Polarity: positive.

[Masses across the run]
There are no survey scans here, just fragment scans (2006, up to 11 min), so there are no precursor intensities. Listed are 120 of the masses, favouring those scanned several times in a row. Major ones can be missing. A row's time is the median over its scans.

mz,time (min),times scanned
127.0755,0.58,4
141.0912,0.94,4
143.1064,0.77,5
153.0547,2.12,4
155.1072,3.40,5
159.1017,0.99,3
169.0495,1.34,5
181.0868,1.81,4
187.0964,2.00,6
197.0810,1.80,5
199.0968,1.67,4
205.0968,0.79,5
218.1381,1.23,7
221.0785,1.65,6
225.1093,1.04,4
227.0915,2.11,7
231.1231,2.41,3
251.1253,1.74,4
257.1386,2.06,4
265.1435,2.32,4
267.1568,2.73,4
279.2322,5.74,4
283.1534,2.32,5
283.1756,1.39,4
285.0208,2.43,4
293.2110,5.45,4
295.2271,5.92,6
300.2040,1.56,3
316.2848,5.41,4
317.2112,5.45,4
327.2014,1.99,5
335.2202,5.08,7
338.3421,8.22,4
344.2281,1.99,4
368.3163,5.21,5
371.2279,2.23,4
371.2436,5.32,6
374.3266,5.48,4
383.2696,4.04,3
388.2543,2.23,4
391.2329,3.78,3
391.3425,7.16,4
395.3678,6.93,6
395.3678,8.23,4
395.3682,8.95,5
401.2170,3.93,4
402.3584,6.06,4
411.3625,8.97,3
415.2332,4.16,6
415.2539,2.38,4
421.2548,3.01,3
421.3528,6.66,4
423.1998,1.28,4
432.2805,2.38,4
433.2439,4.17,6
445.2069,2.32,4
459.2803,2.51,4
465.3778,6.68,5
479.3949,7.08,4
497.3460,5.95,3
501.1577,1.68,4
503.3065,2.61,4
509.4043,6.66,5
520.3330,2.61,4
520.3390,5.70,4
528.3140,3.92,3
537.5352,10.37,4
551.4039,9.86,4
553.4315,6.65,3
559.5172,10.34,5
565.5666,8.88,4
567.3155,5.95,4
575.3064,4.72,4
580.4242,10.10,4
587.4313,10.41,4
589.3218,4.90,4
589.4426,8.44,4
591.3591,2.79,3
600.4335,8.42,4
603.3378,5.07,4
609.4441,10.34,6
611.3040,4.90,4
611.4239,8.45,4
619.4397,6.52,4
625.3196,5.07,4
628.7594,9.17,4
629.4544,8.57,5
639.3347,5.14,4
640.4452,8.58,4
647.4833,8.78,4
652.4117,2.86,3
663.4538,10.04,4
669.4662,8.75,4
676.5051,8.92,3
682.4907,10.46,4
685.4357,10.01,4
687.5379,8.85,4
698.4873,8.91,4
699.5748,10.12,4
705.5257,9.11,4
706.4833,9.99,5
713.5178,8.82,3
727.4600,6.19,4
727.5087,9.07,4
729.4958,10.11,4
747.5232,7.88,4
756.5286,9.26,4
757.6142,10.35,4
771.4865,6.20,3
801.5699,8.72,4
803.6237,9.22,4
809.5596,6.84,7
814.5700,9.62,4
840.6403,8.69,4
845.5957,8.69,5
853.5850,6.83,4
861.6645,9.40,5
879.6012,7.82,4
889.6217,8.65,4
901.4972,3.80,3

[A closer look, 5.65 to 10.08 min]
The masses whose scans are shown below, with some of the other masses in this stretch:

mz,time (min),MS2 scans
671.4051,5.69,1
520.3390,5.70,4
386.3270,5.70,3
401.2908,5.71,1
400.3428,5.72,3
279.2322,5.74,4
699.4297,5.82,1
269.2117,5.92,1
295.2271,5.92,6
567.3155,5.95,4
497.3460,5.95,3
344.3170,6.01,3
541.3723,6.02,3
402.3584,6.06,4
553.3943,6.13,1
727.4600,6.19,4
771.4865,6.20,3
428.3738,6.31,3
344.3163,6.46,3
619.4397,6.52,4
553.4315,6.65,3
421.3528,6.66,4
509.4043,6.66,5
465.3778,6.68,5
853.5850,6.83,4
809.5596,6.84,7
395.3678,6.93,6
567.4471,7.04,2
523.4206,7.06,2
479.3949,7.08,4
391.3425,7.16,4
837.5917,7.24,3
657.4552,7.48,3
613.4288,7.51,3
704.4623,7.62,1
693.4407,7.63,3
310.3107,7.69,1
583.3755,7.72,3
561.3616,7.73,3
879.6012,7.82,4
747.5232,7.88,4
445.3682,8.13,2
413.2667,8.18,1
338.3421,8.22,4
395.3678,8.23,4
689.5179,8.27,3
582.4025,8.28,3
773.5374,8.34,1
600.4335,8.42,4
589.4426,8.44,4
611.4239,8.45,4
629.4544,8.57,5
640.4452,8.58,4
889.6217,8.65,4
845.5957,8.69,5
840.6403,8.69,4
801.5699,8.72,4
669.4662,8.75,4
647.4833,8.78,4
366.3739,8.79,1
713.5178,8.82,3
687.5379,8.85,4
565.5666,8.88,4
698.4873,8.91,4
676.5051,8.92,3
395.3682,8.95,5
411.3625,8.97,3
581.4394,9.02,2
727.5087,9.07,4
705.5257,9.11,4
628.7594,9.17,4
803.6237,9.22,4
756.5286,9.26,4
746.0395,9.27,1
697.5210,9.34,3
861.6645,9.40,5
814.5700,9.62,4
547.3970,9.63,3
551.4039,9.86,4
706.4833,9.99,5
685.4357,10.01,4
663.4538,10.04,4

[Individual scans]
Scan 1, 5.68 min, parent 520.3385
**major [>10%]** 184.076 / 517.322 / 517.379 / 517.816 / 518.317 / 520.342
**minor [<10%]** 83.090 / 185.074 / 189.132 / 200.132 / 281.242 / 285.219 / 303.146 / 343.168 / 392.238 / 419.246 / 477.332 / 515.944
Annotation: Tentatively the lipid LPC 18:2 (C26H50NO7P, [M+H]+). This scan alone may not settle the call.
Peak assignments:
  184.076 C12H10NO+
  520.342 C26H51NO7P+ (precursor)

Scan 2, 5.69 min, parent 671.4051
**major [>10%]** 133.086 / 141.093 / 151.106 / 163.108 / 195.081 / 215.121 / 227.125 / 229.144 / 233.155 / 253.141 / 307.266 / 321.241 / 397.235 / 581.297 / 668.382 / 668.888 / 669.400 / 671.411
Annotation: By mass alone: 163.108 C6H15N2O3+, 133.086 C6H13O3+.

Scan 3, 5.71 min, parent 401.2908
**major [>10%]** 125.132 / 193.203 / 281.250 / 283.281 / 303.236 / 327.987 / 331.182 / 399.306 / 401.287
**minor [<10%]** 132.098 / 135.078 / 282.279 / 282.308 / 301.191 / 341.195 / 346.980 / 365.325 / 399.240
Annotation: By mass alone: 125.132 C9H17+.

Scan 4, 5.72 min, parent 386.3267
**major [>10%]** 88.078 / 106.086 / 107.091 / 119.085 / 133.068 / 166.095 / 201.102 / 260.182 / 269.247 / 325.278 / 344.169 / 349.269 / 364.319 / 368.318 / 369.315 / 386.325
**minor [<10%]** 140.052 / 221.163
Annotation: The ion is C22H44NO4+.

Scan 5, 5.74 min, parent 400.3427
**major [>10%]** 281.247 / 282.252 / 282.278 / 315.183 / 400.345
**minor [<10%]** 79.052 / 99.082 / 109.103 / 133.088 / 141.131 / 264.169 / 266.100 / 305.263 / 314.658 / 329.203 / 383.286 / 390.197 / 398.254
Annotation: The ion is C23H46NO4+.

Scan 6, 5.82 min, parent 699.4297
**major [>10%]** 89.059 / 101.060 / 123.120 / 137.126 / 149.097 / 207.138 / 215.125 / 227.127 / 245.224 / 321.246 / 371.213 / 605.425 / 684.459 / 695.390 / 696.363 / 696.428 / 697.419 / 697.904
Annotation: By mass alone: 101.060 C5H9O2+, 89.059 C4H9O2+.

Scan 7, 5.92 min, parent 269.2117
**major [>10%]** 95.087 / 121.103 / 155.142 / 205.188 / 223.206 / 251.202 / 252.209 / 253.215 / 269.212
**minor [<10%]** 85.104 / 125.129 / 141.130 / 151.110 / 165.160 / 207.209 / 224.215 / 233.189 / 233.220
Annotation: The ion is C16H29O3+.

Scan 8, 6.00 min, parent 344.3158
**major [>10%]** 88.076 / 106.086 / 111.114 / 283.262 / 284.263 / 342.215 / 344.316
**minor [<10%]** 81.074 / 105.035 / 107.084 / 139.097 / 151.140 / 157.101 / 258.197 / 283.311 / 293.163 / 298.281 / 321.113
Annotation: Likely formula C20H41NO3 ([M+H]+, ion C20H42NO3+).

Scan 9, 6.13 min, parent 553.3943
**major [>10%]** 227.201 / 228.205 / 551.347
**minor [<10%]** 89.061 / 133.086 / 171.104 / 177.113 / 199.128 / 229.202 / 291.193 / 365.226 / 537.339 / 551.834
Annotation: Best ion formula, uncertain: C28H57O10+. This ion alone may not settle the call.
Peak assignments:
  133.086 C6H13O3+
  177.113 C8H17O4+
  227.201 C14H27O2+

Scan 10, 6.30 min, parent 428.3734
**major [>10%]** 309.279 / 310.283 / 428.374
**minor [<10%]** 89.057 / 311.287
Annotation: Tentatively CCCCCCCCC=CCCCCCCCC(=O)OCC[N+](C)(CCO)CCO or a related isomer (C25H50NO4, [M]+).
Peak assignments:
  309.279 C20H37O2+
  428.374 C25H50NO4+ (precursor)

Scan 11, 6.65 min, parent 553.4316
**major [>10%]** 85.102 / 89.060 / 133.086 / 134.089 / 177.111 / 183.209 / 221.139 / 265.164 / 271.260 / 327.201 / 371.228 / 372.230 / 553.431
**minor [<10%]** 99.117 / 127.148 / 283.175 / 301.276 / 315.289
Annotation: Likely formula C29H60O9 ([M+H]+, ion C29H61O9+).
Candidates for C29H60O9 [M+H]+, with the chance of each:
  CCCCCCCCCCCCCOCCOCCOCCOCCOCCOCCOCCOCCO 36%
  CC(C)CCCCCCCCCCOCCOCCOCCOCCOCCOCCOCCOCCO 5%
  none of these 59%
Peak assignments:
  89.060 C4H9O2+
  99.117 C7H15+
  127.148 C9H19+
  133.086 C6H13O3+
  221.139 C10H21O5+
  265.164 C12H25O6+
  283.175 C12H27O7+
  315.289 C19H39O3+
  327.201 C14H31O8+
  371.228 C16H35O9+
  553.431 C29H61O9+ (precursor)

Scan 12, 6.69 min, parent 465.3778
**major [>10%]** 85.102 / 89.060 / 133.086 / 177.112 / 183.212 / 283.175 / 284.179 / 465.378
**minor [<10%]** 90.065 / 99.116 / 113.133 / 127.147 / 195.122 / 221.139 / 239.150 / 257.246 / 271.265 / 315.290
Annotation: Likely formula C25H52O7 ([M+H]+, ion C25H53O7+).
Candidates for C25H52O7 [M+H]+, with the chance of each:
  CCCCCCCCCCCCCOCCOCCOCCOCCOCCOCCO 34%
  CC(C)CCCCCCCCCCOCCOCCOCCOCCOCCOCCO 13%
  none of these 53%
Peak assignments:
  85.102 C6H13+
  99.116 C7H15+
  113.133 C8H17+
  183.212 C13H27+
  195.122 C8H19O5+
  239.150 C10H23O6+
  283.175 C12H27O7+
  315.290 C19H39O3+
  465.378 C25H53O7+ (precursor)

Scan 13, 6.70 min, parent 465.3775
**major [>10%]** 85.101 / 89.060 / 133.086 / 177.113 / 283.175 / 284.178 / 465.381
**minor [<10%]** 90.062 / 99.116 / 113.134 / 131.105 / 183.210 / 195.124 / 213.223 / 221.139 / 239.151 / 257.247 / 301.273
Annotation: Likely formula C25H52O7 ([M+H]+, ion C25H53O7+).
Candidates for C25H52O7 [M+H]+, with the chance of each:
  CCCCCCCCCCCCCOCCOCCOCCOCCOCCOCCO 34%
  CC(C)CCCCCCCCCCOCCOCCOCCOCCOCCOCCO 13%
  none of these 53%
Peak assignments:
  85.101 C6H13+
  99.116 C7H15+
  113.134 C8H17+
  183.210 C13H27+
  257.247 C16H33O2+
  283.175 C12H27O7+
  301.273 C18H37O3+
  465.381 C25H53O7+ (precursor)

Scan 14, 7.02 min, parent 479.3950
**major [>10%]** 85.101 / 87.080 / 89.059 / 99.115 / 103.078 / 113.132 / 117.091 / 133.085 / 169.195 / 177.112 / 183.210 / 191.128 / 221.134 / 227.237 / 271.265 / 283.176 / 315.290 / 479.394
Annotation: Likely formula C26H54O7 ([M+H]+, ion C26H55O7+).
Candidates for C26H54O7 [M+H]+, with the chance of each:
  3,6,9,12,15,18-Hexaoxadotriacontan-1-ol, CCCCCCCCCCCCCCOCCOCCOCCOCCOCCOCCO 26%
  CCCCCCCCCCCCCOCCOCCOCCOCCOCCOCCOC 8%
  none of these 66%
Peak assignments:
  85.101 C6H13+
  87.080 C5H11O+
  113.132 C8H17+
  117.091 C6H13O2+
  169.195 C12H25+
  183.210 C13H27+
  191.128 C9H19O4+
  227.237 C15H31O+
  283.176 C12H27O7+
  315.290 C19H39O3+
  479.394 C26H55O7+ (precursor)

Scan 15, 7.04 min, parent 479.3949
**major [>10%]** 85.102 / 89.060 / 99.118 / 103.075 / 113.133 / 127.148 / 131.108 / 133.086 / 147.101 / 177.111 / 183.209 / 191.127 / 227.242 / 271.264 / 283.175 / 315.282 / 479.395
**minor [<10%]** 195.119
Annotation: Likely formula C26H54O7 ([M+H]+, ion C26H55O7+).
Candidates for C26H54O7 [M+H]+, with the chance of each:
  3,6,9,12,15,18-Hexaoxadotriacontan-1-ol, CCCCCCCCCCCCCCOCCOCCOCCOCCOCCOCCO 26%
  CCCCCCCCCCCCCOCCOCCOCCOCCOCCOCCOC 8%
  none of these 66%
Peak assignments:
  85.102 C6H13+
  103.075 C5H11O2+
  113.133 C8H17+
  127.148 C9H19+
  131.108 C7H15O2+
  147.101 C7H15O3+
  271.264 C17H35O2+
  283.175 C12H27O7+
  479.395 C26H55O7+ (precursor)

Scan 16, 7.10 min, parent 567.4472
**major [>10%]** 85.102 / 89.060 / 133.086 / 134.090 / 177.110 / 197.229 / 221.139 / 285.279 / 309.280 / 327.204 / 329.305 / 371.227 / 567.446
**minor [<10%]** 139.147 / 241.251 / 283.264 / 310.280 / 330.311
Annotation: Likely formula C30H62O9 ([M+H]+, ion C30H63O9+). Class: Organooxygen compounds.
Candidates for C30H62O9 [M+H]+, with the chance of each:
  CCCCCCCCCCCCCCOCCOCCOCCOCCOCCOCCOCCOCCO 49%
  none of these 51%
Peak assignments:
  85.102 C6H13+
  89.060 C4H9O2+
  133.086 C6H13O3+
  221.139 C10H21O5+
  283.264 C18H35O2+
  285.279 C18H37O2+
  309.280 C20H37O2+
  329.305 C20H41O3+
  567.446 C30H63O9+ (precursor)

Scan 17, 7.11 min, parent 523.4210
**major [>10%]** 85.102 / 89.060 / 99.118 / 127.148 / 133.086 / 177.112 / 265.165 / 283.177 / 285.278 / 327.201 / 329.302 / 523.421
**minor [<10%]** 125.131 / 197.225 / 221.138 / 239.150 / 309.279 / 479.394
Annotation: Likely formula C28H58O8 ([M+H]+, ion C28H59O8+).
Candidates for C28H58O8 [M+H]+, with the chance of each:
  CCCCCCCCCCCCCCOCCOCCOCCOCCOCCOCCOCCO 45%
  none of these 55%
Peak assignments:
  85.102 C6H13+
  127.148 C9H19+
  239.150 C10H23O6+
  265.165 C12H25O6+
  327.201 C14H31O8+
  479.394 C26H55O7+ (loss of C2H4O)
  523.421 C28H59O8+ (precursor)

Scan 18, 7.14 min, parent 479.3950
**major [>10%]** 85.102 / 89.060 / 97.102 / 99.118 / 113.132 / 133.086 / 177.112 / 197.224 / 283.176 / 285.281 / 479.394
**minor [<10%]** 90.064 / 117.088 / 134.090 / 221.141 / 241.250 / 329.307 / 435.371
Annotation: Likely formula C26H54O7 ([M+H]+, ion C26H55O7+). Class: Organooxygen compounds.
Candidates for C26H54O7 [M+H]+, with the chance of each:
  3,6,9,12,15,18-Hexaoxadotriacontan-1-ol, CCCCCCCCCCCCCCOCCOCCOCCOCCOCCOCCO 47%
  none of these 53%
Peak assignments:
  85.102 C6H13+
  97.102 C7H13+
  99.118 C7H15+
  113.132 C8H17+
  283.176 C12H27O7+
  479.394 C26H55O7+ (precursor)

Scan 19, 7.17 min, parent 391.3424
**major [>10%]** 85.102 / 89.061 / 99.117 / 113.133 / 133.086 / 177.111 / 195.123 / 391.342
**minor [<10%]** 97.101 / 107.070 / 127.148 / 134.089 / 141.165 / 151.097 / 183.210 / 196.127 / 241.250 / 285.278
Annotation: Likely formula C22H46O5 ([M+H]+, ion C22H47O5+). Class: Organooxygen compounds.
Candidates for C22H46O5 [M+H]+, with the chance of each:
  2-[2-[2-(2-tetradecoxyethoxy)ethoxy]ethoxy]ethanol, CCCCCCCCCCCCCCOCCOCCOCCOCCO 48%
  none of these 52%
Peak assignments:
  85.102 C6H13+
  97.101 C7H13+
  99.117 C7H15+
  107.070 C4H11O3+
  113.133 C8H17+
  127.148 C9H19+
  151.097 C6H15O4+
  183.210 C13H27+
  195.123 C8H19O5+
  391.342 C22H47O5+ (precursor)

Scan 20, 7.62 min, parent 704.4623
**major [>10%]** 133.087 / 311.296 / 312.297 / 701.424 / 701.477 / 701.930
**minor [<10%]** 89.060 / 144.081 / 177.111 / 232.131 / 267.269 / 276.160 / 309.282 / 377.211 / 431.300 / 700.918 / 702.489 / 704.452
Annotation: By mass alone: 144.081 C10H10N+, 89.060 C4H9O2+.

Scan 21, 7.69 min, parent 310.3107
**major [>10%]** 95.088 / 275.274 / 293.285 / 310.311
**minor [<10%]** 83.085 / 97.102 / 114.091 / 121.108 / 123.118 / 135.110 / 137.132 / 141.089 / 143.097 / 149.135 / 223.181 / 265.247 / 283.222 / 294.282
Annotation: Likely the lipid FA 20:1 amide (C20H39NO, [M+H]+).

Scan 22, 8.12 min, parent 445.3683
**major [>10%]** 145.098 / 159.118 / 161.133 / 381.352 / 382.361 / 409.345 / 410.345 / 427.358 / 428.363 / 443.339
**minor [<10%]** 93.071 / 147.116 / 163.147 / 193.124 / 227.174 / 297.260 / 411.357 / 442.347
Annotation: The ion is C29H49O3+.
Peak assignments:
  147.116 C11H15+
  161.133 C12H17+
  381.352 C28H45+ (loss of CH2O2 + H2O)
  427.358 C29H47O2+ (loss of H2O)

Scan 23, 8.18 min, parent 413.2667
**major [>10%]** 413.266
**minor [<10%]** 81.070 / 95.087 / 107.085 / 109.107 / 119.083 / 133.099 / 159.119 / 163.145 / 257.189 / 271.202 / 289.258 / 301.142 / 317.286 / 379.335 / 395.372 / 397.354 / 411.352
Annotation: Best ion formula, uncertain: C24H38NaO4+.

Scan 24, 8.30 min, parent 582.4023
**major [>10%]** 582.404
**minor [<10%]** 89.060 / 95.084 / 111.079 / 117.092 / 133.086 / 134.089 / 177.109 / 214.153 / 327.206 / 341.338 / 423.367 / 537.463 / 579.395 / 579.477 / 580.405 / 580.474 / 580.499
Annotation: By mass alone: 133.086 C6H13O3+, 117.092 C6H13O2+, 89.060 C4H9O2+.

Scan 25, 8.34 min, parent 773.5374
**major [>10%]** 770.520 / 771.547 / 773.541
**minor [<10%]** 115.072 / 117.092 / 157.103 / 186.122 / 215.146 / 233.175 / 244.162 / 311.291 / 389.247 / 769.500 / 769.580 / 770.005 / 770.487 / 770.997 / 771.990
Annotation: No annotation.

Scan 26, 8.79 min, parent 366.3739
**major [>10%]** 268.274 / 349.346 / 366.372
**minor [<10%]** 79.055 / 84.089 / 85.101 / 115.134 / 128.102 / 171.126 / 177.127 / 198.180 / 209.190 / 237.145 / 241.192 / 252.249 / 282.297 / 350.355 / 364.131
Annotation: Best ion formula, uncertain: C24H48NO+. This scan alone may not settle the call.

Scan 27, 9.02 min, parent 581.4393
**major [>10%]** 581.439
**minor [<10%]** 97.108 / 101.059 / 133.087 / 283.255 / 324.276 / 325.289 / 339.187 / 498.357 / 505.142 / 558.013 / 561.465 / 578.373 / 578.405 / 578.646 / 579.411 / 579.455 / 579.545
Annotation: By mass alone: 133.087 C6H13O3+.

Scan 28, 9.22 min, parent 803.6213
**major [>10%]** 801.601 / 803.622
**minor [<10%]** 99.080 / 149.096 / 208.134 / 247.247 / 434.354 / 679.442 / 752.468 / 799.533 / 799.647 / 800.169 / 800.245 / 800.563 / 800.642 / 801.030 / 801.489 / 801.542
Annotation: By mass alone: 149.096 C10H13O+, 99.080 C6H11O+.

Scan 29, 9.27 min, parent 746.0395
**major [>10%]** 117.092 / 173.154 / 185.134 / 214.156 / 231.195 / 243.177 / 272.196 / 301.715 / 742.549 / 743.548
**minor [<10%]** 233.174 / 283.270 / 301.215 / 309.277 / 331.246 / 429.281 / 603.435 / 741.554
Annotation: By mass alone: 173.154 C10H21O2+, 117.092 C6H13O2+.

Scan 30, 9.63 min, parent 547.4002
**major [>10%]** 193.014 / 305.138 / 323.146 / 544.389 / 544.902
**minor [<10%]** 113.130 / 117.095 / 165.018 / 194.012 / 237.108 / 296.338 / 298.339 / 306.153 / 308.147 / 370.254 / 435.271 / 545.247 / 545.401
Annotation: Likely formula C33H54O6 ([M+H]+, ion C33H55O6+).
Peak assignments:
  165.018 C8H5O4+
  193.014 C9H5O5+
  305.138 C17H21O5+

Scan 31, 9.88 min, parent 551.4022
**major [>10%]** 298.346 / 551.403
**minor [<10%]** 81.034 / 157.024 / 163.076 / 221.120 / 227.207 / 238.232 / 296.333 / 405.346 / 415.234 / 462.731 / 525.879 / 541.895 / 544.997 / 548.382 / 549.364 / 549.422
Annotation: Precursor loses C6H10O4 to 405.346. By mass alone: 81.034 C5H5O+.

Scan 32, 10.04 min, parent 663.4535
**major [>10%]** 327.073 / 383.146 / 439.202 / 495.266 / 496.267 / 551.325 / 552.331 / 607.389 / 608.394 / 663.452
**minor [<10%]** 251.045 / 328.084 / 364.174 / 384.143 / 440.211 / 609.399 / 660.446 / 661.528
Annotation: [M+H]+ of Tris(2,4-di-tert-butylphenyl)phosphate (C42H63O4P); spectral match. CC(C)(C)c1ccc(OP(=O)(Oc2ccc(C(C)(C)C)cc2C(C)(C)C)Oc2ccc(C(C)(C)C)cc2C(C)(C)C)c(C(C)(C)C)c1.
Peak assignments:
  440.211 C26H33O4P+•
  495.266 C30H40O4P+
  663.452 C42H64O4P+ (precursor)

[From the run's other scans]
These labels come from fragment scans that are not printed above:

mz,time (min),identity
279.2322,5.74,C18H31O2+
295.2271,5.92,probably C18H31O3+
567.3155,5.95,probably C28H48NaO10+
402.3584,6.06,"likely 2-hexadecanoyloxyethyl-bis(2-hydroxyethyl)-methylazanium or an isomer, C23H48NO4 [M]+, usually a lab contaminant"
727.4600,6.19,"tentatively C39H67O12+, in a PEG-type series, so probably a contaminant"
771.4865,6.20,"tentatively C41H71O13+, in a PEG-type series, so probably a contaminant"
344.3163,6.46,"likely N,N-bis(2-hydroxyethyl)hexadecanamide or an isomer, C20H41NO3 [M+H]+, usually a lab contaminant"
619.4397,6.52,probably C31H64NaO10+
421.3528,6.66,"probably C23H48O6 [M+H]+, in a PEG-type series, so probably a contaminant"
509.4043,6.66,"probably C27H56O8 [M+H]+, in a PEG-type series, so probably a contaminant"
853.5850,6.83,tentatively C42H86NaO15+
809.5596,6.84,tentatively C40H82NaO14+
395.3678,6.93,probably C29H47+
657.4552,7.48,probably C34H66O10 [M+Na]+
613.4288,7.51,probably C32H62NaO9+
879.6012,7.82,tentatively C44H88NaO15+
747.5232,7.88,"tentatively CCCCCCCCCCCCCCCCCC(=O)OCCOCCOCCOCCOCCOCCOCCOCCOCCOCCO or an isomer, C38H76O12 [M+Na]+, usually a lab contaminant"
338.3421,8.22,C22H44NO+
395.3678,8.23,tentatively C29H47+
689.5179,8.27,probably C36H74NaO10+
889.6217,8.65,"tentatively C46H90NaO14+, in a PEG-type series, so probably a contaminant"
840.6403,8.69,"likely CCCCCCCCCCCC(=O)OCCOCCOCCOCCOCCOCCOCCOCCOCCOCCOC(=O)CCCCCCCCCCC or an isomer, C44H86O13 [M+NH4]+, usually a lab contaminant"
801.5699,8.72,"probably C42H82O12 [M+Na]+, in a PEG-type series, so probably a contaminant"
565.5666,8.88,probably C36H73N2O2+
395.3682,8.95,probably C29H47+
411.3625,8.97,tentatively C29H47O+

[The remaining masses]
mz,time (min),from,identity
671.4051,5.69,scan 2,no label
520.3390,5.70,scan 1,"tentatively LPC 18:2, C26H50NO7P [M+H]+"
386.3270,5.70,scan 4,probably C22H44NO4+
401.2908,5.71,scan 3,no label
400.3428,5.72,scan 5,probably C23H46NO4+
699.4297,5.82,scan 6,no label
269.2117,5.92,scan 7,probably C16H29O3+
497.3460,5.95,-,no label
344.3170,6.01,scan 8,probably C20H41NO3 [M+H]+
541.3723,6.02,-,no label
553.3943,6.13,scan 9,tentatively C28H57O10+
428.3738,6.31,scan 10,"tentatively CCCCCCCCC=CCCCCCCCC(=O)OCC[N+](C)(CCO)CCO or an isomer, C25H50NO4 [M]+, usually a lab contaminant"
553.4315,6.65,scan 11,"probably C29H60O9 [M+H]+, in a PEG-type series, so probably a contaminant"
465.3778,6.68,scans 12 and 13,"probably C25H52O7 [M+H]+, in a PEG-type series, so probably a contaminant"
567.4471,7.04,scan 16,"probably C30H62O9 [M+H]+, in a PEG-type series, so probably a contaminant"
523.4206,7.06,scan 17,"probably C28H58O8 [M+H]+, in a PEG-type series, so probably a contaminant"
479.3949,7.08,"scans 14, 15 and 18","probably C26H54O7 [M+H]+, in a PEG-type series, so probably a contaminant"
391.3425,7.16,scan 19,"probably C22H46O5 [M+H]+, in a PEG-type series, so probably a contaminant"
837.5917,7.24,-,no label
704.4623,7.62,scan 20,no label
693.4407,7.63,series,"probably a PEG-type polymer or detergent, one of a series 44.026 Da apart in neutral mass"
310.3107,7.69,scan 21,"likely FA 20:1 amide, C20H39NO [M+H]+"
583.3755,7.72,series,"probably a PEG-type polymer or detergent, one of a series 44.026 Da apart in neutral mass"
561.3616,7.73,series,"probably a PEG-type polymer or detergent, one of a series 44.026 Da apart in neutral mass"
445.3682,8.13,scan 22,C29H49O3+
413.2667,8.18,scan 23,tentatively C24H38NaO4+
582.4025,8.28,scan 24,no label
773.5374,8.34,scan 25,no label
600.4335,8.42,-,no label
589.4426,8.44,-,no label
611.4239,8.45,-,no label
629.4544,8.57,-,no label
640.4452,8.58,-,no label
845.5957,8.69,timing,"probably [M+Na]+ of the molecule that gives 840.6403 (C44H86O13), usually a lab contaminant"
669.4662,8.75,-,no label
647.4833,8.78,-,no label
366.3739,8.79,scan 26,tentatively C24H48NO+
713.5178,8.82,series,"probably a PEG-type polymer or detergent, one of a series 44.026 Da apart in neutral mass"
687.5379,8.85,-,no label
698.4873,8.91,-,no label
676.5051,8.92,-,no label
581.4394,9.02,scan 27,no label
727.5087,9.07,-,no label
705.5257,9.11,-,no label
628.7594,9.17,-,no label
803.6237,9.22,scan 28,no label
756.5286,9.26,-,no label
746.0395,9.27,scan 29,no label
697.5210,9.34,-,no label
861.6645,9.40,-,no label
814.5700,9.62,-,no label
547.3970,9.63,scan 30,probably C33H54O6 [M+H]+
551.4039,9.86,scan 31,no label
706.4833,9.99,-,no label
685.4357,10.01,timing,"probably [M+Na]+ of the molecule that gives 663.4538 (putatively Tris(2,4-di-tert-butylphenyl)phosphate), usually a lab contaminant"
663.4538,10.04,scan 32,"putatively Tris(2,4-di-tert-butylphenyl)phosphate, C42H63O4P [M+H]+, usually a lab contaminant"

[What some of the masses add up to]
- At 8.69 min, 2 masses probably come from one molecule, likely CCCCCCCCCCCC(=O)OCCOCCOCCOCCOCCOCCOCCOCCOCCOCCOC(=O)CCCCCCCCCCC or an isomer (C44H86O13), usually a lab contaminant: 840.6403 [M+NH4]+ and 845.5957 [M+Na]+.
- At 10.04 min, 2 masses probably come from one molecule, putatively Tris(2,4-di-tert-butylphenyl)phosphate (C42H63O4P), usually a lab contaminant: 663.4538 [M+H]+ and 685.4357 [M+Na]+.